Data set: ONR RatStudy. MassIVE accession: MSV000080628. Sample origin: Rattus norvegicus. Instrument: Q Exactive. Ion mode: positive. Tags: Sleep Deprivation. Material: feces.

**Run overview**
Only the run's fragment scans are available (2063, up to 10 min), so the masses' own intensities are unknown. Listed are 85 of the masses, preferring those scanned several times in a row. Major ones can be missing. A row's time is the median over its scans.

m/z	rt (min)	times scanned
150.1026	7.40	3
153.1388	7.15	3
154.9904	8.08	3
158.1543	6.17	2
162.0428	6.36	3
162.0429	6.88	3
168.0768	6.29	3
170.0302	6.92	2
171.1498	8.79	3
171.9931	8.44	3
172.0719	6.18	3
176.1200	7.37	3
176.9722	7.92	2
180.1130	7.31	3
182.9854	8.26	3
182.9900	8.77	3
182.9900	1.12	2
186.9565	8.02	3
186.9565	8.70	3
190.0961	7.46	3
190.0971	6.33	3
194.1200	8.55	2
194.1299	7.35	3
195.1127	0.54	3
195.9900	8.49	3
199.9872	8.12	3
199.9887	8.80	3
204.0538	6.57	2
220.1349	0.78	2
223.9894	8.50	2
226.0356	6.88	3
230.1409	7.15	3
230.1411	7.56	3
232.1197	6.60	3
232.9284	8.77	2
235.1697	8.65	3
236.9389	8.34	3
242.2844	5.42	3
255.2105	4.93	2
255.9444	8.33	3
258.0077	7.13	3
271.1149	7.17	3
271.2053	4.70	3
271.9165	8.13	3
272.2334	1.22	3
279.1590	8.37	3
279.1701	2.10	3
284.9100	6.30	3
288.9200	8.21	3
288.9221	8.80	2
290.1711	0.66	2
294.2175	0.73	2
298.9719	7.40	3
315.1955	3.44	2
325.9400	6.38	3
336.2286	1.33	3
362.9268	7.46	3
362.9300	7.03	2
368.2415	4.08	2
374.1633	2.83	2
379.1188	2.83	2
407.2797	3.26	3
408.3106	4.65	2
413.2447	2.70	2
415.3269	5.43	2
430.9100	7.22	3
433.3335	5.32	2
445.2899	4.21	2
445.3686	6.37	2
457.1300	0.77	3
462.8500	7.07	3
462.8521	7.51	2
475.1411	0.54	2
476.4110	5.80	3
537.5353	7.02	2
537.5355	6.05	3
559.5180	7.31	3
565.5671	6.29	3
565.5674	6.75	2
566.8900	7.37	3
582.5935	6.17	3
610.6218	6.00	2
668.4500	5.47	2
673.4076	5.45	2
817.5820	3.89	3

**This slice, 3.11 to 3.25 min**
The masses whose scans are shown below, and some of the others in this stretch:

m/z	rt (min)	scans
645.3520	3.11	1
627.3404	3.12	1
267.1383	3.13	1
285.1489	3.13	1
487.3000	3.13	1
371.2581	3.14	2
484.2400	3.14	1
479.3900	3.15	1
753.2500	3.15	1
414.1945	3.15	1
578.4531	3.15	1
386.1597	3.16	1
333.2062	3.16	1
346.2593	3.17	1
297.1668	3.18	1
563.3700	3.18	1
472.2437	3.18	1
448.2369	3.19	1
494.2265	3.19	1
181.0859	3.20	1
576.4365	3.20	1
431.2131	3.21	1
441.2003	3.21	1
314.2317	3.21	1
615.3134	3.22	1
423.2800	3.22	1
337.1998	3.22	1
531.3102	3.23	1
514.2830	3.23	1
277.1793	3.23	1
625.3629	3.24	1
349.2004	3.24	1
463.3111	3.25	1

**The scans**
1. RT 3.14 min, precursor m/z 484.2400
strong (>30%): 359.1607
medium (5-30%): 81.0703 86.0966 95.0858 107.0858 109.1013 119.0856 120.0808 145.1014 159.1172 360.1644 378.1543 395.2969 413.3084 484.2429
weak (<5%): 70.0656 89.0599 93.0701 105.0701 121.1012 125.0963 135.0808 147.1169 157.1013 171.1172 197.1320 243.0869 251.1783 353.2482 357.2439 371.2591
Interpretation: Fragments with one fitting formula: 159.1172 C12H15+, 145.1014 C11H13+, 120.0808 C8H10N+, 119.0856 C9H11+, 109.1013 C8H13+, 107.0858 C8H11+, 95.0858 C7H11+, 86.0966 C5H12N+, 81.0703 C6H9+. No confident formula. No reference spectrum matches.

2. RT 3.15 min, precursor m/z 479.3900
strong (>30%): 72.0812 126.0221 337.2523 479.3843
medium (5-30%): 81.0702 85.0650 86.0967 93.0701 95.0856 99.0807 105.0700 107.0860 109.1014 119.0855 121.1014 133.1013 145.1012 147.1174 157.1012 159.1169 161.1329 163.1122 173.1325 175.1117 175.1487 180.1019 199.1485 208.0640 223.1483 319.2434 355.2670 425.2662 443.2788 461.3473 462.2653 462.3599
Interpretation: Fragments with one fitting formula: 173.1325 C13H17+, 161.1329 C12H17+, 159.1169 C12H15+, 157.1012 C12H13+, 147.1174 C11H15+, 145.1012 C11H13+, 133.1013 C10H13+, 121.1014 C9H13+, 119.0855 C9H11+, 109.1014 C8H13+, 107.0860 C8H11+, 105.0700 C8H9+, 95.0856 C7H11+, 93.0701 C7H9+, 86.0967 C5H12N+, 81.0702 C6H9+, 72.0812 C4H10N+. No confident formula. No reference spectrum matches.

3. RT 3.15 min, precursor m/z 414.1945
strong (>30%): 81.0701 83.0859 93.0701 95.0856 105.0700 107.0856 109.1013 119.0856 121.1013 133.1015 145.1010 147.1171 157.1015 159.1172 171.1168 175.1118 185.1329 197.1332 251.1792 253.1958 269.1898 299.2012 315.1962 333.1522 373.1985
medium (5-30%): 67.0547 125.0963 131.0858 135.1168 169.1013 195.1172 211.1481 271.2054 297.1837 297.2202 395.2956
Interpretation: Best ion formula, uncertain: C20H32NO6S+. The call may need more than this one scan.
Peaks:
- 67.0547 C5H7+
- 81.0701 C6H9+
- 83.0859 C6H11+
- 93.0701 C7H9+
- 95.0856 C7H11+
- 105.0700 C8H9+
- 107.0856 C8H11+
- 109.1013 C8H13+
- 119.0856 C9H11+
- 121.1013 C9H13+
- 125.0963 C8H13O+
- 131.0858 C10H11+
- 133.1015 C10H13+
- 135.1168 C10H15+
- 145.1010 C11H13+
- 147.1171 C11H15+
- 157.1015 C12H13+
- 159.1172 C12H15+
- 169.1013 C13H13+
- 171.1168 C13H15+
- 175.1118 C12H15O+
- 185.1329 C14H17+
- 195.1172 C15H15+
- 197.1332 C15H17+
- 211.1481 C16H19+
- 251.1792 C19H23+
- 253.1958 C19H25+
- 269.1898 C19H25O+
- 271.2054 C19H27O+
- 315.1962 C20H27O3+
- 333.1522 C19H25O3S+

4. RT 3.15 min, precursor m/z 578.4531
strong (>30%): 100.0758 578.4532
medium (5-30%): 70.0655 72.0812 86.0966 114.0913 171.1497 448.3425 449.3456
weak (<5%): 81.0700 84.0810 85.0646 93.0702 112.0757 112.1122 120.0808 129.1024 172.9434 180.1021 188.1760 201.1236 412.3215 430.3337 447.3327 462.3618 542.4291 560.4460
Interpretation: [M+H]+ of C33H59N3O5; a weak lead is CC(=O)NCCCCNCCCNC(=O)CCC(C)C1CCC2C3C(O)C(O)C4CC(O)CCC4(C)C3CCC12C or something close to it. This scan alone may not settle the call.
Peaks:
- 70.0655 C4H8N+
- 72.0812 C4H10N+
- 84.0810 C5H10N+
- 86.0966 C5H12N+
- 100.0758 C5H10NO+
- 112.1122 C7H14N+
- 114.0913 C6H12NO+
- 120.0808 C8H10N+
- 129.1024 C6H13N2O+
- 171.1497 C9H19N2O+
- 180.1021 C10H14NO2+
- 188.1760 C9H22N3O+
- 430.3337 C27H44NO3+
- 448.3425 C27H46NO4+
- 560.4460 C33H58N3O4+
- 578.4532 C33H60N3O5+ (precursor)
Chance of each structure for C33H59N3O5 [M+H]+:
- CC(=O)NCCCCNCCCNC(=O)CCC(C)C1CCC2C3C(O)C(O)C4CC(O)CCC4(C)C3CCC12C, p=29%
- N-acetyl-spermidine-CA, CC(=O)NCCCCNCCCNC(=O)CCC(C)C1CCC2C3C(O)CC4CC(O)CCC4(C)C3CC(O)C12C, p=4%
- something else, p=67%

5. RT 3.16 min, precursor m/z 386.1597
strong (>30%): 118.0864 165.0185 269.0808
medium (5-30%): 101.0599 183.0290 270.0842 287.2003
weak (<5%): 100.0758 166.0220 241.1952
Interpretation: Best ion formula, uncertain: C21H24NO6+.
Peaks:
- 101.0599 C5H9O2+
- 118.0864 C5H12NO2+
- 165.0185 C8H5O4+
- 183.0290 C8H7O5+
- 269.0808 C16H13O4+

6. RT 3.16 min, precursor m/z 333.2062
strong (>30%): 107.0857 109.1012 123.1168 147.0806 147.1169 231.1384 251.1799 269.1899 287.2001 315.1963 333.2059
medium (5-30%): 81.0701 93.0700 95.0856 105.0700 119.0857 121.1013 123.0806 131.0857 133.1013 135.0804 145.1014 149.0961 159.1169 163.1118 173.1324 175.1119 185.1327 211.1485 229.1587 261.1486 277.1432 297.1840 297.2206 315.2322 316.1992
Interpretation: Composition C20H29O4+; not identified further.
Peaks:
- 81.0701 C6H9+
- 93.0700 C7H9+
- 95.0856 C7H11+
- 105.0700 C8H9+
- 107.0857 C8H11+
- 109.1012 C8H13+
- 119.0857 C9H11+
- 121.1013 C9H13+
- 123.0806 C8H11O+
- 123.1168 C9H15+
- 131.0857 C10H11+
- 133.1013 C10H13+
- 135.0804 C9H11O+
- 145.1014 C11H13+
- 147.0806 C10H11O+
- 147.1169 C11H15+
- 149.0961 C10H13O+
- 159.1169 C12H15+
- 163.1118 C11H15O+
- 173.1324 C13H17+
- 175.1119 C12H15O+
- 185.1327 C14H17+
- 211.1485 C16H19+
- 229.1587 C16H21O+
- 231.1384 C15H19O2+
- 251.1799 C19H23+
- 261.1486 C16H21O3+
- 269.1899 C19H25O+
- 277.1432 C16H21O4+
- 287.2001 C19H27O2+
- 297.1840 C20H25O2+
- 315.1963 C20H27O3+
- 333.2059 C20H29O4+ (precursor)

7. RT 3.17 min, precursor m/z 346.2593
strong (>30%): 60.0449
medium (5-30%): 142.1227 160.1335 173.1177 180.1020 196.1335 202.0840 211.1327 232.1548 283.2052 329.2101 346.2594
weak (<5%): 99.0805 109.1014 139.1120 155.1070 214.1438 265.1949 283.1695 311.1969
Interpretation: Best ion formula, uncertain: C18H36NO5+. This scan alone may not settle the call.
Peaks:
- 60.0449 C2H6NO+
- 99.0805 C6H11O+
- 139.1120 C9H15O+
- 142.1227 C8H16NO+
- 155.1070 C9H15O2+
- 160.1335 C8H18NO2+
- 173.1177 C9H17O3+
- 180.1020 C10H14NO2+
- 232.1548 C11H22NO4+
- 346.2594 C18H36NO5+ (precursor)

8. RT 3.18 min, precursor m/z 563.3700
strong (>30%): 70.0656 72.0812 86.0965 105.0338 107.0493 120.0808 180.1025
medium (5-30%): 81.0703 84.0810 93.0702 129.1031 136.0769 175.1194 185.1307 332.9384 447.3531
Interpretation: Fragments with one fitting formula: 136.0769 C8H10NO+, 129.1031 C6H13N2O+, 120.0808 C8H10N+, 93.0702 C7H9+, 86.0965 C5H12N+, 84.0810 C5H10N+, 81.0703 C6H9+, 72.0812 C4H10N+, 70.0656 C4H8N+. Ranked ion formulas (unconfirmed): C31H51N2O7+ 0.30. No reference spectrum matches.

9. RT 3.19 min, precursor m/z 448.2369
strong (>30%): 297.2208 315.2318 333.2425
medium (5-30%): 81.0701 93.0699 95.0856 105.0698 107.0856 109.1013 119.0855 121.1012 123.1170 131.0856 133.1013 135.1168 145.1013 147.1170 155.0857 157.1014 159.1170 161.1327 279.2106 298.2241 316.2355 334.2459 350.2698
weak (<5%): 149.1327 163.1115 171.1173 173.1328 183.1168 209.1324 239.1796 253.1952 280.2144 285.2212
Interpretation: Ion C21H38NO7S+, likely [M+NH4]+ of C21H34O7S; structure open. Much of the strong signal is not assigned to this ion.

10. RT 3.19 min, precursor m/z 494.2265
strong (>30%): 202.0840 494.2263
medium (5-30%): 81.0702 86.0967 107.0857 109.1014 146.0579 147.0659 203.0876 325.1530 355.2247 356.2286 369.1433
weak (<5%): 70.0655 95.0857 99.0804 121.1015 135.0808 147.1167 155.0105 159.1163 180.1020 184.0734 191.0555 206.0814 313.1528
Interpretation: Fragments with one fitting formula: 109.1014 C8H13+, 107.0857 C8H11+, 86.0967 C5H12N+, 81.0702 C6H9+. No confident formula. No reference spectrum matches.

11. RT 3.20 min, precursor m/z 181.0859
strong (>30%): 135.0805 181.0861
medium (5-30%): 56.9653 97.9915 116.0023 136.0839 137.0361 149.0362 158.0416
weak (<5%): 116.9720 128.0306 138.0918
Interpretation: Ion C10H13O3+, likely [M+H]+ of C10H12O3; structure open.
Peaks:
- 135.0805 C9H11O+
- 181.0861 C10H13O3+ (precursor)

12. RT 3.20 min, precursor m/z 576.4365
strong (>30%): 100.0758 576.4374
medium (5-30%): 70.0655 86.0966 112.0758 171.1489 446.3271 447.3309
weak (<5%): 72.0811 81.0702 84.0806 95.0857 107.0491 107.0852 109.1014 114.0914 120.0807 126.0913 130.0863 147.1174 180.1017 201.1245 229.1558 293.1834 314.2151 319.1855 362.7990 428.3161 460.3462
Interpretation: Ion C33H58N3O5+, likely [M+H]+ of C33H57N3O5; structure open.
Peaks:
- 70.0655 C4H8N+
- 72.0811 C4H10N+
- 81.0702 C6H9+
- 86.0966 C5H12N+
- 95.0857 C7H11+
- 100.0758 C5H10NO+
- 107.0852 C8H11+
- 109.1014 C8H13+
- 112.0758 C6H10NO+
- 114.0914 C6H12NO+
- 120.0807 C8H10N+
- 130.0863 C6H12NO2+
- 171.1489 C9H19N2O+
- 180.1017 C10H14NO2+
- 229.1558 C11H21N2O3+
- 428.3161 C27H42NO3+
- 446.3271 C27H44NO4+
- 576.4374 C33H58N3O5+ (precursor)
Chance of each structure for C33H57N3O5 [M+H]+:
- CC(=O)NCCCCNCCCNC(=O)CCC(C)C1CCC2C3C(O)CC4CC(O)CCC4(C)C3CC(=O)C12C (in silico), p=7%
- CC(=O)NCCCNCCCCNC(=O)CCC(C)C1CCC2C3C(O)CC4CC(O)CCC4(C)C3CC(=O)C12C (in silico), p=3%
- something else, p=90%

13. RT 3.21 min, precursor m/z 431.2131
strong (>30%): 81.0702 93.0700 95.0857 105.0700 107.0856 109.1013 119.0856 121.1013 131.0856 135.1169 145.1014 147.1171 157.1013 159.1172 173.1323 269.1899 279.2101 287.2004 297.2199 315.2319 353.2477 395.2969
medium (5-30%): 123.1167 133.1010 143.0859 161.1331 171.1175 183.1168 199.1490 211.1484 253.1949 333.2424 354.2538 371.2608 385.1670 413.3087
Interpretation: Appears at about the same time as scan 9, and the two masses fit one molecule, C21H34O7S, as [M+NH4]+ there and [M+H]+ here. From this scan alone: Fragments with one fitting formula: 173.1323 C13H17+, 171.1175 C13H15+, 161.1331 C12H17+, 159.1172 C12H15+, 157.1013 C12H13+, 147.1171 C11H15+, 145.1014 C11H13+, 143.0859 C11H11+, 135.1169 C10H15+, 133.1010 C10H13+, 131.0856 C10H11+, 123.1167 C9H15+, 121.1013 C9H13+, 119.0856 C9H11+, 109.1013 C8H13+, 107.0856 C8H11+, 105.0700 C8H9+, 95.0857 C7H11+, 93.0700 C7H9+, 81.0702 C6H9+. No confident formula. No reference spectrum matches.

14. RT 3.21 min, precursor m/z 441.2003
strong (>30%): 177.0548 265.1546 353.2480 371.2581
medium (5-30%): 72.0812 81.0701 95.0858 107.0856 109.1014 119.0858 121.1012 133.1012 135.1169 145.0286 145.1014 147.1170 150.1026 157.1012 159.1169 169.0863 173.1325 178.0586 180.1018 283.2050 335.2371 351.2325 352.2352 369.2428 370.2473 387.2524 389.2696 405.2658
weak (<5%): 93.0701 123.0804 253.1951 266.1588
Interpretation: Tentatively Diferuloyl putrescine, COc1cc(C=CC(=O)NCCCCNC(=O)C=Cc2ccc(O)c(OC)c2)ccc1O (C24H28N2O6, [M+H]+). This scan alone may not settle the call.
Peaks:
- 72.0812 C4H10N+
- 81.0701 C6H9+
- 93.0701 C7H9+
- 95.0858 C7H11+
- 107.0856 C8H11+
- 109.1014 C8H13+
- 119.0858 C9H11+
- 121.1012 C9H13+
- 123.0804 C8H11O+
- 133.1012 C10H13+
- 135.1169 C10H15+
- 145.0286 C9H5O2+
- 145.1014 C11H13+
- 147.1170 C11H15+
- 157.1012 C12H13+
- 159.1169 C12H15+
- 169.0863 C9H13O3+
- 173.1325 C13H17+
- 177.0548 C10H9O3+
- 180.1018 C10H14NO2+
- 253.1951 C19H25+
- 265.1546 C14H21N2O3+
- 283.2050 C20H27O+
Chance of each structure for C24H28N2O6 [M+H]+:
- Diferuloyl putrescine, COc1cc(C=CC(=O)NCCCCNC(=O)C=Cc2ccc(O)c(OC)c2)ccc1O, p=67%
- something else, p=33%

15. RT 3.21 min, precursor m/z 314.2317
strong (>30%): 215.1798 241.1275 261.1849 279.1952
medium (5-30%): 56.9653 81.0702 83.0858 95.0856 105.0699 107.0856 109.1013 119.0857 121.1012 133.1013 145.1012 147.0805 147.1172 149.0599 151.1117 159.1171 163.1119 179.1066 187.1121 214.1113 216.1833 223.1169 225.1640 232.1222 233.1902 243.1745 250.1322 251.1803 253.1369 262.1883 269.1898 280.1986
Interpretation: Ion C17H32NO4+, likely [M+NH4]+ of C17H28O4; structure open.
Peaks:
- 81.0702 C6H9+
- 83.0858 C6H11+
- 95.0856 C7H11+
- 105.0699 C8H9+
- 107.0856 C8H11+
- 109.1013 C8H13+
- 119.0857 C9H11+
- 121.1012 C9H13+
- 133.1013 C10H13+
- 145.1012 C11H13+
- 147.0805 C10H11O+
- 147.1172 C11H15+
- 149.0599 C9H9O2+
- 151.1117 C10H15O+
- 159.1171 C12H15+
- 163.1119 C11H15O+
- 215.1798 C16H23+
- 225.1640 C17H21+
- 233.1902 C16H25O+
- 243.1745 C17H23O+
- 261.1849 C17H25O2+
- 279.1952 C17H27O3+

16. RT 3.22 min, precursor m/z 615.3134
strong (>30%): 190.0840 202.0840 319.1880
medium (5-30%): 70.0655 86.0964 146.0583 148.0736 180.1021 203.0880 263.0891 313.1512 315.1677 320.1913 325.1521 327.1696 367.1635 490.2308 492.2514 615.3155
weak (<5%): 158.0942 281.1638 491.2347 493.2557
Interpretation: Ion C33H44N4NaO6+, likely [M+Na]+ of C33H44N4O6; structure open.
Peaks:
- 70.0655 C4H8N+
- 86.0964 C5H12N+
- 146.0583 C7H9NNaO+
- 148.0736 C7H11NNaO+
- 158.0942 C9H13NNa+
- 180.1021 C10H14NO2+
- 190.0840 C9H13NNaO2+
- 202.0840 C10H13NNaO2+
- 491.2347 C32H31N2O3+
- 615.3155 C33H44N4NaO6+ (precursor)
Chance of each structure for C33H44N4O6 [M+Na]+:
- Urobilinogen, CCC1=C(C)C(Cc2[nH]c(Cc3[nH]c(CC4NC(=O)C(C)=C4CC)c(C)c3CCC(=O)O)c(CCC(=O)O)c2C)NC1=O, p=50%
- CCC1=C(C)C(Cc2[nH]c(Cc3[nH]c(CC4NC(=O)C(CC)=C4C)c(C)c3CCC(=O)O)c(CCC(=O)O)c2C)NC1=O, p=6%
- something else, p=44%

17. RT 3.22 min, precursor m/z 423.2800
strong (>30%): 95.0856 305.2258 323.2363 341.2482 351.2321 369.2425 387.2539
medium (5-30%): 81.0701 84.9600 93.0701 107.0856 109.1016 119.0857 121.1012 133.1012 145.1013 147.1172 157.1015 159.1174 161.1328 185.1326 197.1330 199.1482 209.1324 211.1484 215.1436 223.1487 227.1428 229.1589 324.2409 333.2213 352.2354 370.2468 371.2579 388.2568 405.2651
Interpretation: Fragments with one fitting formula: 161.1328 C12H17+, 159.1174 C12H15+, 157.1015 C12H13+, 147.1172 C11H15+, 145.1013 C11H13+, 133.1012 C10H13+, 121.1012 C9H13+, 119.0857 C9H11+, 109.1016 C8H13+, 107.0856 C8H11+, 95.0856 C7H11+, 93.0701 C7H9+, 81.0701 C6H9+. No confident formula. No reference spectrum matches.

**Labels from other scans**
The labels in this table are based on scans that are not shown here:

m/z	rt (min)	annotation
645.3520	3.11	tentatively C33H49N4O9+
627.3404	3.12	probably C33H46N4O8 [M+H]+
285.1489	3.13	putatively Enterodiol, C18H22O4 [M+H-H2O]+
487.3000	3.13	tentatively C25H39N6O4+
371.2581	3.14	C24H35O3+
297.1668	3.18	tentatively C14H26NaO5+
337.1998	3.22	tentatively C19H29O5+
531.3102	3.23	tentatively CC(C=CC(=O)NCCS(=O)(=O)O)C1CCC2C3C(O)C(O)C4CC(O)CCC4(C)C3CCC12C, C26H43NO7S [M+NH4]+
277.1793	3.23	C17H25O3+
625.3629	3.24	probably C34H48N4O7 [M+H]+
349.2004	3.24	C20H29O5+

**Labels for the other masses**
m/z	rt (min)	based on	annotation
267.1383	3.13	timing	probably [M+H-2H2O]+ of the molecule that gives 285.1489 (putatively Enterodiol)
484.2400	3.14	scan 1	no label
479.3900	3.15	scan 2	no label
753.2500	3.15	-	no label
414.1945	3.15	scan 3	tentatively C20H32NO6S+
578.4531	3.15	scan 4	tentatively CC(=O)NCCCCNCCCNC(=O)CCC(C)C1CCC2C3C(O)C(O)C4CC(O)CCC4(C)C3CCC12C or an isomer, C33H59N3O5 [M+H]+
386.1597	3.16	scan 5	tentatively C21H24NO6+
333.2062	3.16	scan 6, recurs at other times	C20H29O4+ (perhaps background, or a peak's tail)
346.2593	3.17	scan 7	tentatively C18H36NO5+
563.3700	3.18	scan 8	no label
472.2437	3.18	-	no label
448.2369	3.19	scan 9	probably C21H34O7S [M+NH4]+ (the spectrum may be mixed)
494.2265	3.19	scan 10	no label
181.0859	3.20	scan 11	probably C10H12O3 [M+H]+
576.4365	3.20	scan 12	probably C33H57N3O5 [M+H]+
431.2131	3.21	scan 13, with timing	probably [M+H]+ of the molecule that gives 448.2369 (C21H34O7S)
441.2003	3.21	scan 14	tentatively Diferuloyl putrescine, C24H28N2O6 [M+H]+
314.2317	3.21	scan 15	probably C17H28O4 [M+NH4]+
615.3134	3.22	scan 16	probably C33H44N4O6 [M+Na]+
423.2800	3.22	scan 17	no label
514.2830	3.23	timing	probably [M+H]+ of the molecule that gives 531.3102 (C26H43NO7S)
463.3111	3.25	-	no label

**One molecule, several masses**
- At 3.13 min, 2 masses probably come from one molecule, putatively Enterodiol (C18H22O4): 285.1489 [M+H-H2O]+ and 267.1383 [M+H-2H2O]+.
- At 3.19 min, 2 masses probably come from one molecule, C21H34O7S: 448.2369 [M+NH4]+ and 431.2131 [M+H]+.
- At 3.23 min, 2 masses probably come from one molecule, tentatively CC(C=CC(=O)NCCS(=O)(=O)O)C1CCC2C3C(O)C(O)C4CC(O)CCC4(C)C3CCC12C (C26H43NO7S): 531.3102 [M+NH4]+ and 514.2830 [M+H]+.